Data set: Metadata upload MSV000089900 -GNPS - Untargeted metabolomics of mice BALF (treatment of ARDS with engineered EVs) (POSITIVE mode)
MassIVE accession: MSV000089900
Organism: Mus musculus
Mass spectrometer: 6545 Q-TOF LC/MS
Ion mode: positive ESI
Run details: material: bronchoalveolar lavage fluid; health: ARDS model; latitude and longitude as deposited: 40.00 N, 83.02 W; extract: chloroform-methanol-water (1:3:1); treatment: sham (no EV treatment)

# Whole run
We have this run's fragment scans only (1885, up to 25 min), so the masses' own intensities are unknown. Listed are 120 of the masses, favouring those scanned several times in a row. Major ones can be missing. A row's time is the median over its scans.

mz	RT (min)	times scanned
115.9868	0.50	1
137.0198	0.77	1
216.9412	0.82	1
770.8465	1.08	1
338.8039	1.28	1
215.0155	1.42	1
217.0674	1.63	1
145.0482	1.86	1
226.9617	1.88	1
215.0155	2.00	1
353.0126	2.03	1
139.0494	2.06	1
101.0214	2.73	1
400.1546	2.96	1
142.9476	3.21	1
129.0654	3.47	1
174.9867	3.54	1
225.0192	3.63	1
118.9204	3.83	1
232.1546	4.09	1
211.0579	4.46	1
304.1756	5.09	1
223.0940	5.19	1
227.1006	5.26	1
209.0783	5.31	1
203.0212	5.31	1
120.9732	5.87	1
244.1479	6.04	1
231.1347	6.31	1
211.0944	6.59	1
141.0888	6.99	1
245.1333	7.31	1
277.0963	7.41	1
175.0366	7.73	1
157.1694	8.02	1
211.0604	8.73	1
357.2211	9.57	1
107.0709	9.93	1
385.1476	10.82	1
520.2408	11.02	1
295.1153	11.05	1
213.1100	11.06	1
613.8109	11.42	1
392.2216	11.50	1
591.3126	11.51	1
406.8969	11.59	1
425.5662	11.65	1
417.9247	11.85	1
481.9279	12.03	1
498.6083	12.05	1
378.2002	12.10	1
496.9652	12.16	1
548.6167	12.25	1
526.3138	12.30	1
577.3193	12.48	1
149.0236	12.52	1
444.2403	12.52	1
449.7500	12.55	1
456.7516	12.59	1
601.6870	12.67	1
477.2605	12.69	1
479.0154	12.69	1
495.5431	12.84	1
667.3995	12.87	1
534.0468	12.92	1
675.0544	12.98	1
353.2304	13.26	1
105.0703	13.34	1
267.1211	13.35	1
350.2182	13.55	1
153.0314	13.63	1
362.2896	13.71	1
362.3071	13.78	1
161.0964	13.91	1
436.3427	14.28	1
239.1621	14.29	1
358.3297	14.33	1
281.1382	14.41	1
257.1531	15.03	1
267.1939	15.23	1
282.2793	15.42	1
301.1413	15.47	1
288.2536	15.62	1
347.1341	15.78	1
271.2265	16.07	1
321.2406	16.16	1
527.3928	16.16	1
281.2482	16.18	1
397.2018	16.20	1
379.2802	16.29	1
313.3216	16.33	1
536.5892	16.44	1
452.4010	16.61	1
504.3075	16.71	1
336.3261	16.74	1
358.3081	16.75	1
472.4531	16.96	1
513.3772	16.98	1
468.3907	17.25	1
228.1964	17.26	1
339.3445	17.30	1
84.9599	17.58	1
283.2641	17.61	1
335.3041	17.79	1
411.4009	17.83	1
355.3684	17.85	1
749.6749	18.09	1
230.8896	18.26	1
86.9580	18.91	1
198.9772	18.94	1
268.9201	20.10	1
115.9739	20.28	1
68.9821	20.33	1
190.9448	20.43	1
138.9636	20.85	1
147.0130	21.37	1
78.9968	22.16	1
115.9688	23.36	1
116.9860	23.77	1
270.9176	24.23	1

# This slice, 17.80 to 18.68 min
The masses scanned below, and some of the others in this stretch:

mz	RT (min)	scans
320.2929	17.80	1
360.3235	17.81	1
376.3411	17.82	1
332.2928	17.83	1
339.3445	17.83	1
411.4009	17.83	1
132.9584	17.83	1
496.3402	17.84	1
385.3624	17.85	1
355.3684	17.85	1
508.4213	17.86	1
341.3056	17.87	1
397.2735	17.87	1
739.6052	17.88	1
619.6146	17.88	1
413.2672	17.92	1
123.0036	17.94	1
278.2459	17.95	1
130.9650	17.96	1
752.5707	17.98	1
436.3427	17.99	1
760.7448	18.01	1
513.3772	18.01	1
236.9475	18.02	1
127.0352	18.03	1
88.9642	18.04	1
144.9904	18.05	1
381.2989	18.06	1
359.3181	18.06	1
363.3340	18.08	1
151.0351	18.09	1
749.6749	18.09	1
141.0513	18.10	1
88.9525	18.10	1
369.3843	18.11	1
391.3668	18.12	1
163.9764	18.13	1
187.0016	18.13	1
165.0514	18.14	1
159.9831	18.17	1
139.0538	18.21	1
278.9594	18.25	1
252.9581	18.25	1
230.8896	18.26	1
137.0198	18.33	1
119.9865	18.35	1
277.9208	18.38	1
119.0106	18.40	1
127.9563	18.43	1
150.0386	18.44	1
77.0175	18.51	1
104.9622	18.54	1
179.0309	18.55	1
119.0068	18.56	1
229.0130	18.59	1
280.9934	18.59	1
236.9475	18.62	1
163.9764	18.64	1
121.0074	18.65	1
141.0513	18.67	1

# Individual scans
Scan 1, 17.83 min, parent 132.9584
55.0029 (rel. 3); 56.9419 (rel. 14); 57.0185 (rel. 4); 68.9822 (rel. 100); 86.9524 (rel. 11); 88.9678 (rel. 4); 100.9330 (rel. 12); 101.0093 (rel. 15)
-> Reads as inorganic or metal-containing ion.

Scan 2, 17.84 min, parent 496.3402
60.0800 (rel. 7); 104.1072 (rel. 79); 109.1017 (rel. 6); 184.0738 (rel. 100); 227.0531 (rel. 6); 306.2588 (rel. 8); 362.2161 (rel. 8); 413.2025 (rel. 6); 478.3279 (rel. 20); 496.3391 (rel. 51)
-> Lipid: LPC 16:0 (C24H50NO7P, [M+H]+).
Peaks: 496.3391 = C24H51NO7P+ precursor | 478.3279 = C24H49NO6P+ (loss of H2O) | 109.1017 = C8H13+ | 104.1072 = C5H14NO+ | 60.0800 = C3H10N+

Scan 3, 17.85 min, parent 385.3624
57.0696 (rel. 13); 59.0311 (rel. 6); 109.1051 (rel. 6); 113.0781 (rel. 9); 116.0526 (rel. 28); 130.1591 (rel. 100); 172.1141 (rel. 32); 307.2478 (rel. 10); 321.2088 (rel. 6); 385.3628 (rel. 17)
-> Likely formula C23H48N2S ([M+H]+, ion C23H49N2S+).
Ranked candidates for C23H48N2S [M+H]+: CCCCCCCCCCCCCCNC(=S)N(CCCC)CCCC (in silico), p=0.22 | none of these, p=0.78
Peaks: 385.3628 = C23H49N2S+ precursor | 172.1141 = C9H18NS+ | 130.1591 = C8H20N+ | 116.0526 = C5H10NS+ | 57.0696 = C4H9+

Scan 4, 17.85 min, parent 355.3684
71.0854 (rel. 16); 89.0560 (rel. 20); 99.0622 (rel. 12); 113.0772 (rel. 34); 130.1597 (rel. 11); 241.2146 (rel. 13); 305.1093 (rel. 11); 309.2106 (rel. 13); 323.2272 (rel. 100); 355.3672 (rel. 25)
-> Unassigned.

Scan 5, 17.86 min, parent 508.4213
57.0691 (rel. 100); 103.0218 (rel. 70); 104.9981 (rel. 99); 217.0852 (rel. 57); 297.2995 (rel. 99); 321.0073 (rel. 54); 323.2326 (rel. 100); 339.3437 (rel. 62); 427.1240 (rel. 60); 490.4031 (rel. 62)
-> Unknown.

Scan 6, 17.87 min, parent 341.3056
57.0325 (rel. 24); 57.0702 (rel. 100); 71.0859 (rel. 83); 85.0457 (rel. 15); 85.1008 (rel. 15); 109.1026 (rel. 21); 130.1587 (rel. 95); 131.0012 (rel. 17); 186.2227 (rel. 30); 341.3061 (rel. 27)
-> Ion formula C21H41O3+; adduct and structure open.
Peaks: 341.3061 = C21H41O3+ precursor | 109.1026 = C8H13+ | 85.1008 = C6H13+ | 71.0859 = C5H11+ | 57.0702 = C4H9+ | 57.0325 = C3H5O+

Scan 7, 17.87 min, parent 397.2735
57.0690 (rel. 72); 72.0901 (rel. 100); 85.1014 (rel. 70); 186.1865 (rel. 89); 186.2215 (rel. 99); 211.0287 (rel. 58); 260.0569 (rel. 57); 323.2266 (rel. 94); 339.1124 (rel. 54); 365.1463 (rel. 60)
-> No confident match or formula.

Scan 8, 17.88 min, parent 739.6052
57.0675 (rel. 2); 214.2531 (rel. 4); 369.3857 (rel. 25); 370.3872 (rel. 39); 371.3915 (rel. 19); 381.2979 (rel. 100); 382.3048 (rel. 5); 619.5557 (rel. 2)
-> Likely the lipid MG 18:0 (C21H42O4, [2M+Na]+). This ion alone may not settle the call.

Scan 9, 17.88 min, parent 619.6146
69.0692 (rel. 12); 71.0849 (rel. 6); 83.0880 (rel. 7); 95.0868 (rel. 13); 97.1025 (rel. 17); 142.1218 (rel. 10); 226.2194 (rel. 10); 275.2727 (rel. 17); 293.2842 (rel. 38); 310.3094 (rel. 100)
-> Ion formula C40H79N2O2+; adduct and structure open.
Peaks: 310.3094 = C20H40NO+ | 293.2842 = C20H37O+ | 275.2727 = C20H35+ | 142.1218 = C8H16NO+ | 97.1025 = C7H13+ | 95.0868 = C7H11+ | 71.0849 = C5H11+ | 69.0692 = C5H9+

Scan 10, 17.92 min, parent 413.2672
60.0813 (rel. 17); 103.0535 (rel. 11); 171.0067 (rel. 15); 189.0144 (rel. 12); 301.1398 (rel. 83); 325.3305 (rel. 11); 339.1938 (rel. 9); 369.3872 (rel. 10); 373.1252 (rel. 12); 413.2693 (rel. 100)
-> [M+Na]+ of C24H38O4; a weak lead is Diisooctyl phthalate, CC(C)CCCCCOC(=O)c1ccccc1C(=O)OCCCCCC(C)C or something close to it. Class: Benzene and substituted derivatives.
Ranked candidates for C24H38O4 [M+Na]+: Diisooctyl phthalate, CC(C)CCCCCOC(=O)c1ccccc1C(=O)OCCCCCC(C)C, p=0.26 | Dioctyl Phthalate, CCCCCCCCOC(=O)c1ccccc1C(=O)OCCCCCCCC, p=0.14 | none of these, p=0.60
Peaks: 413.2693 = C24H38NaO4+ precursor | 339.1938 = C20H28NaO3+ (loss of C4H10O) | 301.1398 = C16H22NaO4+ | 189.0144 = C8H6NaO4+ | 103.0535 = C8H7+

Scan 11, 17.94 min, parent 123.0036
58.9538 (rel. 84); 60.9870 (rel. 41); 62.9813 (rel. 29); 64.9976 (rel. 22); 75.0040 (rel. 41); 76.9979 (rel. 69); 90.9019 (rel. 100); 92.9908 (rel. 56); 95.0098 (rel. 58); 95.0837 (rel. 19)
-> Reads as inorganic or metal-containing ion. This scan alone may not settle the call.

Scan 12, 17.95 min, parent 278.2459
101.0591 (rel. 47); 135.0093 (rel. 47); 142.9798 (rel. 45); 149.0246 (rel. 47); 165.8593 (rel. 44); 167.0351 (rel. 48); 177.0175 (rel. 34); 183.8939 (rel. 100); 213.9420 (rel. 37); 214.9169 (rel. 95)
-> Ion formula C16H33NNaO+; adduct and structure open. This ion alone may not settle the call. Some main peaks are unassigned, so the spectrum may be mixed.

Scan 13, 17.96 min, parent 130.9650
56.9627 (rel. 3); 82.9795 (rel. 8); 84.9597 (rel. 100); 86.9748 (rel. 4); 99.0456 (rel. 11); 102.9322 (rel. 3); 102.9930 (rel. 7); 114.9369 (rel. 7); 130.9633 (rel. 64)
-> Reads as inorganic or metal-containing ion. This scan alone may not settle the call.

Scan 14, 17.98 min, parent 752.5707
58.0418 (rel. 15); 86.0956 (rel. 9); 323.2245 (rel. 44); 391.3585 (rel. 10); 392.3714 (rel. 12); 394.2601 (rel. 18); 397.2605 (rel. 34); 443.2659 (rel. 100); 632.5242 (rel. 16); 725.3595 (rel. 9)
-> Not annotated.

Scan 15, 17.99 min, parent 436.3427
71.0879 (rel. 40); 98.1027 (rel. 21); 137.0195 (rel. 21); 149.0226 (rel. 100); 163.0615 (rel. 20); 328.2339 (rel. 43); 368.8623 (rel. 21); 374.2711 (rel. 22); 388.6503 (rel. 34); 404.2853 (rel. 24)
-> Ion formula probably C26H46NO4+. Some main peaks are unassigned, so the spectrum may be mixed.

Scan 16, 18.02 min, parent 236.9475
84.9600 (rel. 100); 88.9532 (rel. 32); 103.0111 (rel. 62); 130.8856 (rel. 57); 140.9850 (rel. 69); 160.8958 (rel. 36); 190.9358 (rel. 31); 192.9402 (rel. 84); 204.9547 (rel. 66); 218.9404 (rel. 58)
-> Ion formula probably C6H3Cl2N2O4+. This scan alone may not settle the call. Some main peaks are unassigned, so the spectrum may be mixed.

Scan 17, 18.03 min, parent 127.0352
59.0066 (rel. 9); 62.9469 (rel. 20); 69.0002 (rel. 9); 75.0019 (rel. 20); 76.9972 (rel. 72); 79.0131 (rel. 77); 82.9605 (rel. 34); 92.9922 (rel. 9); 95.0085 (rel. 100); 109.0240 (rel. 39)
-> Probably not a sample metabolite as such: magnesium adduct ion, MgC3H7N2O2+.

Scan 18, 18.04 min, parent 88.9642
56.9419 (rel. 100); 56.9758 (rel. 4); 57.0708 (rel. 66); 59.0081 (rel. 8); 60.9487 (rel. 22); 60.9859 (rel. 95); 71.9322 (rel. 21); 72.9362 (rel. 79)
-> Reads as inorganic or metal-containing ion.

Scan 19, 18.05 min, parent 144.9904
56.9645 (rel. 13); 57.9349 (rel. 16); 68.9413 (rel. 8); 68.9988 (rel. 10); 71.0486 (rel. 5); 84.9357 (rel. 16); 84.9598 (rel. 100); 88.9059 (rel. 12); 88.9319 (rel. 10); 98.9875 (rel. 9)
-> Reads as inorganic or metal-containing ion.

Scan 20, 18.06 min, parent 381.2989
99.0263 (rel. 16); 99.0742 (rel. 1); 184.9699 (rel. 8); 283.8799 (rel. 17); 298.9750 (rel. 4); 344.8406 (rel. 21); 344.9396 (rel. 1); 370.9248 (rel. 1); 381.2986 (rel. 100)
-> Ion formula C21H42NaO4+; adduct and structure open. This ion alone may not settle the call.

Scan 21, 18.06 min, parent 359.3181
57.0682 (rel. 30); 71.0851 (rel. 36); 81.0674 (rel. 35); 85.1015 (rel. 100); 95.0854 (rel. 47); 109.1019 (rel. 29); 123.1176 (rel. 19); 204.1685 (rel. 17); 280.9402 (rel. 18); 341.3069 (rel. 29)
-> [M+H]+ of C21H42O4. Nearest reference: MG 18:0; the fit is partial.
Peaks: 341.3069 = C21H41O3+ (loss of H2O) | 123.1176 = C9H15+ | 109.1019 = C8H13+ | 95.0854 = C7H11+ | 85.1015 = C6H13+ | 71.0851 = C5H11+ | 57.0682 = C4H9+

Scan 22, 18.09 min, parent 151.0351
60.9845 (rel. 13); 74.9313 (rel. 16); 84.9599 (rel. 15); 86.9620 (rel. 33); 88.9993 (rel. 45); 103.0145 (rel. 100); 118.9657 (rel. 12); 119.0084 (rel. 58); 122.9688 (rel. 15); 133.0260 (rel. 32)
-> Ion formula probably C3H7N2O5+. This scan alone may not settle the call.
Peaks: 119.0084 = C2H3N2O4+ (loss of CH4O) | 103.0145 = C2H3N2O3+ (loss of CH4O2)

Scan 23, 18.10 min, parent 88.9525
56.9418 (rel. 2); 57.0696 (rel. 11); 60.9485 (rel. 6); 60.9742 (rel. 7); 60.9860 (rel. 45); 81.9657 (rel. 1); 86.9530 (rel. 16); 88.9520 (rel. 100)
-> Reads as inorganic or metal-containing ion.

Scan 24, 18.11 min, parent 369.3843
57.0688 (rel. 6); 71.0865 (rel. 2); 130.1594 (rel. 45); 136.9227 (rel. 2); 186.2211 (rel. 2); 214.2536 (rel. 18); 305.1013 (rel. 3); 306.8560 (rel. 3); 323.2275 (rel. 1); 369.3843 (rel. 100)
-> [M+H]+ of C23H48N2O; a weak lead is 1-octyl-3-tetradecylurea, CCCCCCCCCCCCCCNC(=O)NCCCCCCCC or something close to it.
Ranked candidates for C23H48N2O [M+H]+: 1-octyl-3-tetradecylurea, CCCCCCCCCCCCCCNC(=O)NCCCCCCCC, p=0.34 | none of these, p=0.66
Peaks: 369.3843 = C23H49N2O+ precursor | 214.2536 = C14H32N+ | 186.2211 = C12H28N+ | 130.1594 = C8H20N+ | 57.0688 = C4H9+

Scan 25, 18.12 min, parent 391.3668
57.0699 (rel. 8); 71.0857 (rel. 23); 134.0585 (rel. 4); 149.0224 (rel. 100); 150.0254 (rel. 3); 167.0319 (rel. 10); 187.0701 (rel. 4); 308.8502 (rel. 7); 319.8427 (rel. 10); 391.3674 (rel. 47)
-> Elutes with scan 24, and together they fit one molecule, C23H48N2O, as [M+H]+ there and [M+Na]+ here. So this ion is probably C23H48N2NaO+.

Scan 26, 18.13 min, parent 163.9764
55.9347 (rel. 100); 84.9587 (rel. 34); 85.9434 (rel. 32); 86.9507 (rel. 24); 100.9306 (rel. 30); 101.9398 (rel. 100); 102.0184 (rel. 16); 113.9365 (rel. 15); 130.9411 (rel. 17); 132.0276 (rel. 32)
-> Reads as inorganic or metal-containing ion.

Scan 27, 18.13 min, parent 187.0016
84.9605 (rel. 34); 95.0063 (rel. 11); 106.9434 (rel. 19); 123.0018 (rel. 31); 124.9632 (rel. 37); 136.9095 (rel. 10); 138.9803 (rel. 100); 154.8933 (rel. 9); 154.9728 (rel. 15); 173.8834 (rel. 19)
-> Reads as inorganic or metal-containing ion. This scan alone may not settle the call.

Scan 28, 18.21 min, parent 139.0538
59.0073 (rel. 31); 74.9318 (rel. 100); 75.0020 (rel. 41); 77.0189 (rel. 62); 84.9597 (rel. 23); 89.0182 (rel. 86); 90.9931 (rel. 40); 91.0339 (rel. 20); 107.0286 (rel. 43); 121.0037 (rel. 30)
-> Mass differences fit CH4O to 107.0286.

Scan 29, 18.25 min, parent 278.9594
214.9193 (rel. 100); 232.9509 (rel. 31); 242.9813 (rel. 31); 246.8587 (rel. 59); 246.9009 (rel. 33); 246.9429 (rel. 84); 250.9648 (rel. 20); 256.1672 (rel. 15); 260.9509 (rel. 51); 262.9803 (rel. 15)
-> Mass differences fit H2O to 260.9509, CO to 250.9648, HCl to 242.9813.

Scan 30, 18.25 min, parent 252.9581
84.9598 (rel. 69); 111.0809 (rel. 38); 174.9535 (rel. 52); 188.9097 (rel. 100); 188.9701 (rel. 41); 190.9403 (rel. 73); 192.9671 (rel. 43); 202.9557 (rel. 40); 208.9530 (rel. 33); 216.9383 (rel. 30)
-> Mass differences fit 2 H2O to 216.9383.

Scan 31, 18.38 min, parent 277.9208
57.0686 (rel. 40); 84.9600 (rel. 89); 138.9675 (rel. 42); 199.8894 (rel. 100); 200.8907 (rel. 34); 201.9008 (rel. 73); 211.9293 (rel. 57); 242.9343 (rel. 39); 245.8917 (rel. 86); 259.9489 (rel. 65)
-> Unknown.

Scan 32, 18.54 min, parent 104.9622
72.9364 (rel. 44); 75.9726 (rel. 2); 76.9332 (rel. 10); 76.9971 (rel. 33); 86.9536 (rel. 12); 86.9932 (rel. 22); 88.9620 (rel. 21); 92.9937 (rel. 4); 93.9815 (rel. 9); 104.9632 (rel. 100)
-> Reads as inorganic or metal-containing ion. This scan alone may not settle the call.

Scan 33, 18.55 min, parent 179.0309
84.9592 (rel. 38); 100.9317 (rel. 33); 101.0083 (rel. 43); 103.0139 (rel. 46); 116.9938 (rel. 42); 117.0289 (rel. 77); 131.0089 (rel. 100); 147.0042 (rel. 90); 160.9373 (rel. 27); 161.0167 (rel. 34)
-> Mass differences fit CH4O to 147.0042.

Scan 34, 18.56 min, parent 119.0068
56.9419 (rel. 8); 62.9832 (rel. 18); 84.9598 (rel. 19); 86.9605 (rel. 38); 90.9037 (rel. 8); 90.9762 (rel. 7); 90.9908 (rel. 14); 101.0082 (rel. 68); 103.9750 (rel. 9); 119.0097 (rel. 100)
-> Reads as inorganic or metal-containing ion.

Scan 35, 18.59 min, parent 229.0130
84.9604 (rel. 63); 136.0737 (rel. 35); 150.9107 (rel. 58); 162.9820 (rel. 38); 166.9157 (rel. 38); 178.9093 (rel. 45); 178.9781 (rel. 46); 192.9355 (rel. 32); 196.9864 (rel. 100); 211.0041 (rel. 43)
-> Mass differences fit H2O to 211.0041, CH4O to 196.9864.

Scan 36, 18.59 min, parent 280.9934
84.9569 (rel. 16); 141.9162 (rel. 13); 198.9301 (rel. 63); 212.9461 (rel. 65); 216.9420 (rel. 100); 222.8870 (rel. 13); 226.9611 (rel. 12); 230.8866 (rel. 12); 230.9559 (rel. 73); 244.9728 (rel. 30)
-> Reads as inorganic or metal-containing ion.

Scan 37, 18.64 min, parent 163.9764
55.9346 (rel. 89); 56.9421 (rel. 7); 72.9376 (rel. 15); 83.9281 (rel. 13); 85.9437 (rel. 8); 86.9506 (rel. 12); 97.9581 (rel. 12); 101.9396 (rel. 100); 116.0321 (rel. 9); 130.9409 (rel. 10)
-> Reads as inorganic or metal-containing ion.

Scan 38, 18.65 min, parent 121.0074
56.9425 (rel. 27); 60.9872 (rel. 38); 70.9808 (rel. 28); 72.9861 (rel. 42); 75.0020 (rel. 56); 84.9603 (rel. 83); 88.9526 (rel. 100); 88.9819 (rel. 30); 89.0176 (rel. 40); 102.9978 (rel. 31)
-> Reads as inorganic or metal-containing ion. This scan alone may not settle the call.

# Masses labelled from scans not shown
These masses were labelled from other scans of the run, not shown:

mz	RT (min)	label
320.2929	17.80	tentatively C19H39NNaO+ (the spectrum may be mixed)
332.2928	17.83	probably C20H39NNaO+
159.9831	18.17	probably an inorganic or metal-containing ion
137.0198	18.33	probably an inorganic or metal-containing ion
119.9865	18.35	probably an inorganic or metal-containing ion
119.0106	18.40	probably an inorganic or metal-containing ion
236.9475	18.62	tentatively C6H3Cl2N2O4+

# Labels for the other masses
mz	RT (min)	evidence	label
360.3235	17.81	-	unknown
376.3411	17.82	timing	probably [M+NH4]+ of the molecule that gives 739.6052 (likely MG 18:0)
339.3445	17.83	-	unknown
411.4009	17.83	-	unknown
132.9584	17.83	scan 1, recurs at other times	probably an inorganic or metal-containing ion (perhaps background, or a peak's tail)
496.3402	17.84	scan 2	LPC 16:0, C24H50NO7P [M+H]+
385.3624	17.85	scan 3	probably C23H48N2S [M+H]+
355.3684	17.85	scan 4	unknown
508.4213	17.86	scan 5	unknown
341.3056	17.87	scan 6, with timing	probably [M+H-H2O]+ of the molecule that gives 739.6052 (likely MG 18:0)
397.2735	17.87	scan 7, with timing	probably [M+K]+ of the molecule that gives 739.6052 (likely MG 18:0)
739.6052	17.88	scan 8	likely MG 18:0, C21H42O4 [2M+Na]+
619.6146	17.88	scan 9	C40H79N2O2+
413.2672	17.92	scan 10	tentatively Diisooctyl phthalate or an isomer, C24H38O4 [M+Na]+, usually a lab contaminant
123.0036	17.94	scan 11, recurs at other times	probably an inorganic or metal-containing ion (perhaps background, or a peak's tail)
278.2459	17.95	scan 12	probably C16H33NNaO+ (the spectrum may be mixed)
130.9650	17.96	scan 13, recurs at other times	probably an inorganic or metal-containing ion (perhaps background, or a peak's tail)
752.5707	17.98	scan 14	unknown
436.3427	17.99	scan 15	tentatively C26H46NO4+ (the spectrum may be mixed)
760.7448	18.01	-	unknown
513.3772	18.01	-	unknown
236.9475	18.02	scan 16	tentatively C6H3Cl2N2O4+ (the spectrum may be mixed)
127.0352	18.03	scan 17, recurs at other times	probably a magnesium adduct ion (perhaps background, or a peak's tail)
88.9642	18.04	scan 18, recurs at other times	probably an inorganic or metal-containing ion (perhaps background, or a peak's tail)
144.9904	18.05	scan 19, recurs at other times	probably an inorganic or metal-containing ion (perhaps background, or a peak's tail)
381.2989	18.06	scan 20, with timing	probably [M+Na]+ of the molecule that gives 359.3181 (tentatively MG 18:0 or an isomer)
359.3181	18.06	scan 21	tentatively MG 18:0 or an isomer, C21H42O4 [M+H]+
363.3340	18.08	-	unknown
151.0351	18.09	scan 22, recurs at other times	tentatively C3H7N2O5+ (perhaps background, or a peak's tail)
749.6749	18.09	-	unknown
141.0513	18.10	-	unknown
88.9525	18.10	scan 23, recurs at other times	probably an inorganic or metal-containing ion (perhaps background, or a peak's tail)
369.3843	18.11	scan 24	tentatively 1-octyl-3-tetradecylurea or an isomer, C23H48N2O [M+H]+, usually a lab contaminant
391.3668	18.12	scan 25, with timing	probably [M+Na]+ of the molecule that gives 369.3843 (tentatively 1-octyl-3-tetradecylurea or an isomer), usually a lab contaminant
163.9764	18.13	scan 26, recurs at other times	probably an inorganic or metal-containing ion (perhaps background, or a peak's tail)
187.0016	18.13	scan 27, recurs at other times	probably an inorganic or metal-containing ion (perhaps background, or a peak's tail)
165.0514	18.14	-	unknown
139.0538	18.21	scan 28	unknown
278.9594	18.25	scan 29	unknown
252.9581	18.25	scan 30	unknown
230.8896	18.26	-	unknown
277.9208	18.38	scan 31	unknown
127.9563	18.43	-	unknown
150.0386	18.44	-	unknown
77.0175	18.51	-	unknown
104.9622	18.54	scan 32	probably an inorganic or metal-containing ion
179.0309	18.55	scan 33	unknown
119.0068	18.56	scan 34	probably an inorganic or metal-containing ion
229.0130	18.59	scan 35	unknown
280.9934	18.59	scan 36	probably an inorganic or metal-containing ion
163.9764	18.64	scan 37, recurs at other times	probably an inorganic or metal-containing ion (perhaps background, or a peak's tail)
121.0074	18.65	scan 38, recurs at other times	probably an inorganic or metal-containing ion (perhaps background, or a peak's tail)
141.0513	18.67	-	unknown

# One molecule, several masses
- At 17.88 min, 4 masses probably come from one molecule, likely MG 18:0 (C21H42O4): 739.6052 [2M+Na]+, 376.3411 [M+NH4]+, 397.2735 [M+K]+ and 341.3056 [M+H-H2O]+.
- At 18.06 min, 2 masses probably come from one molecule, tentatively MG 18:0 or an isomer (C21H42O4): 359.3181 [M+H]+ and 381.2989 [M+Na]+.
- At 18.11 min, 2 masses probably come from one molecule, tentatively 1-octyl-3-tetradecylurea or an isomer (C23H48N2O), usually a lab contaminant: 369.3843 [M+H]+ and 391.3668 [M+Na]+.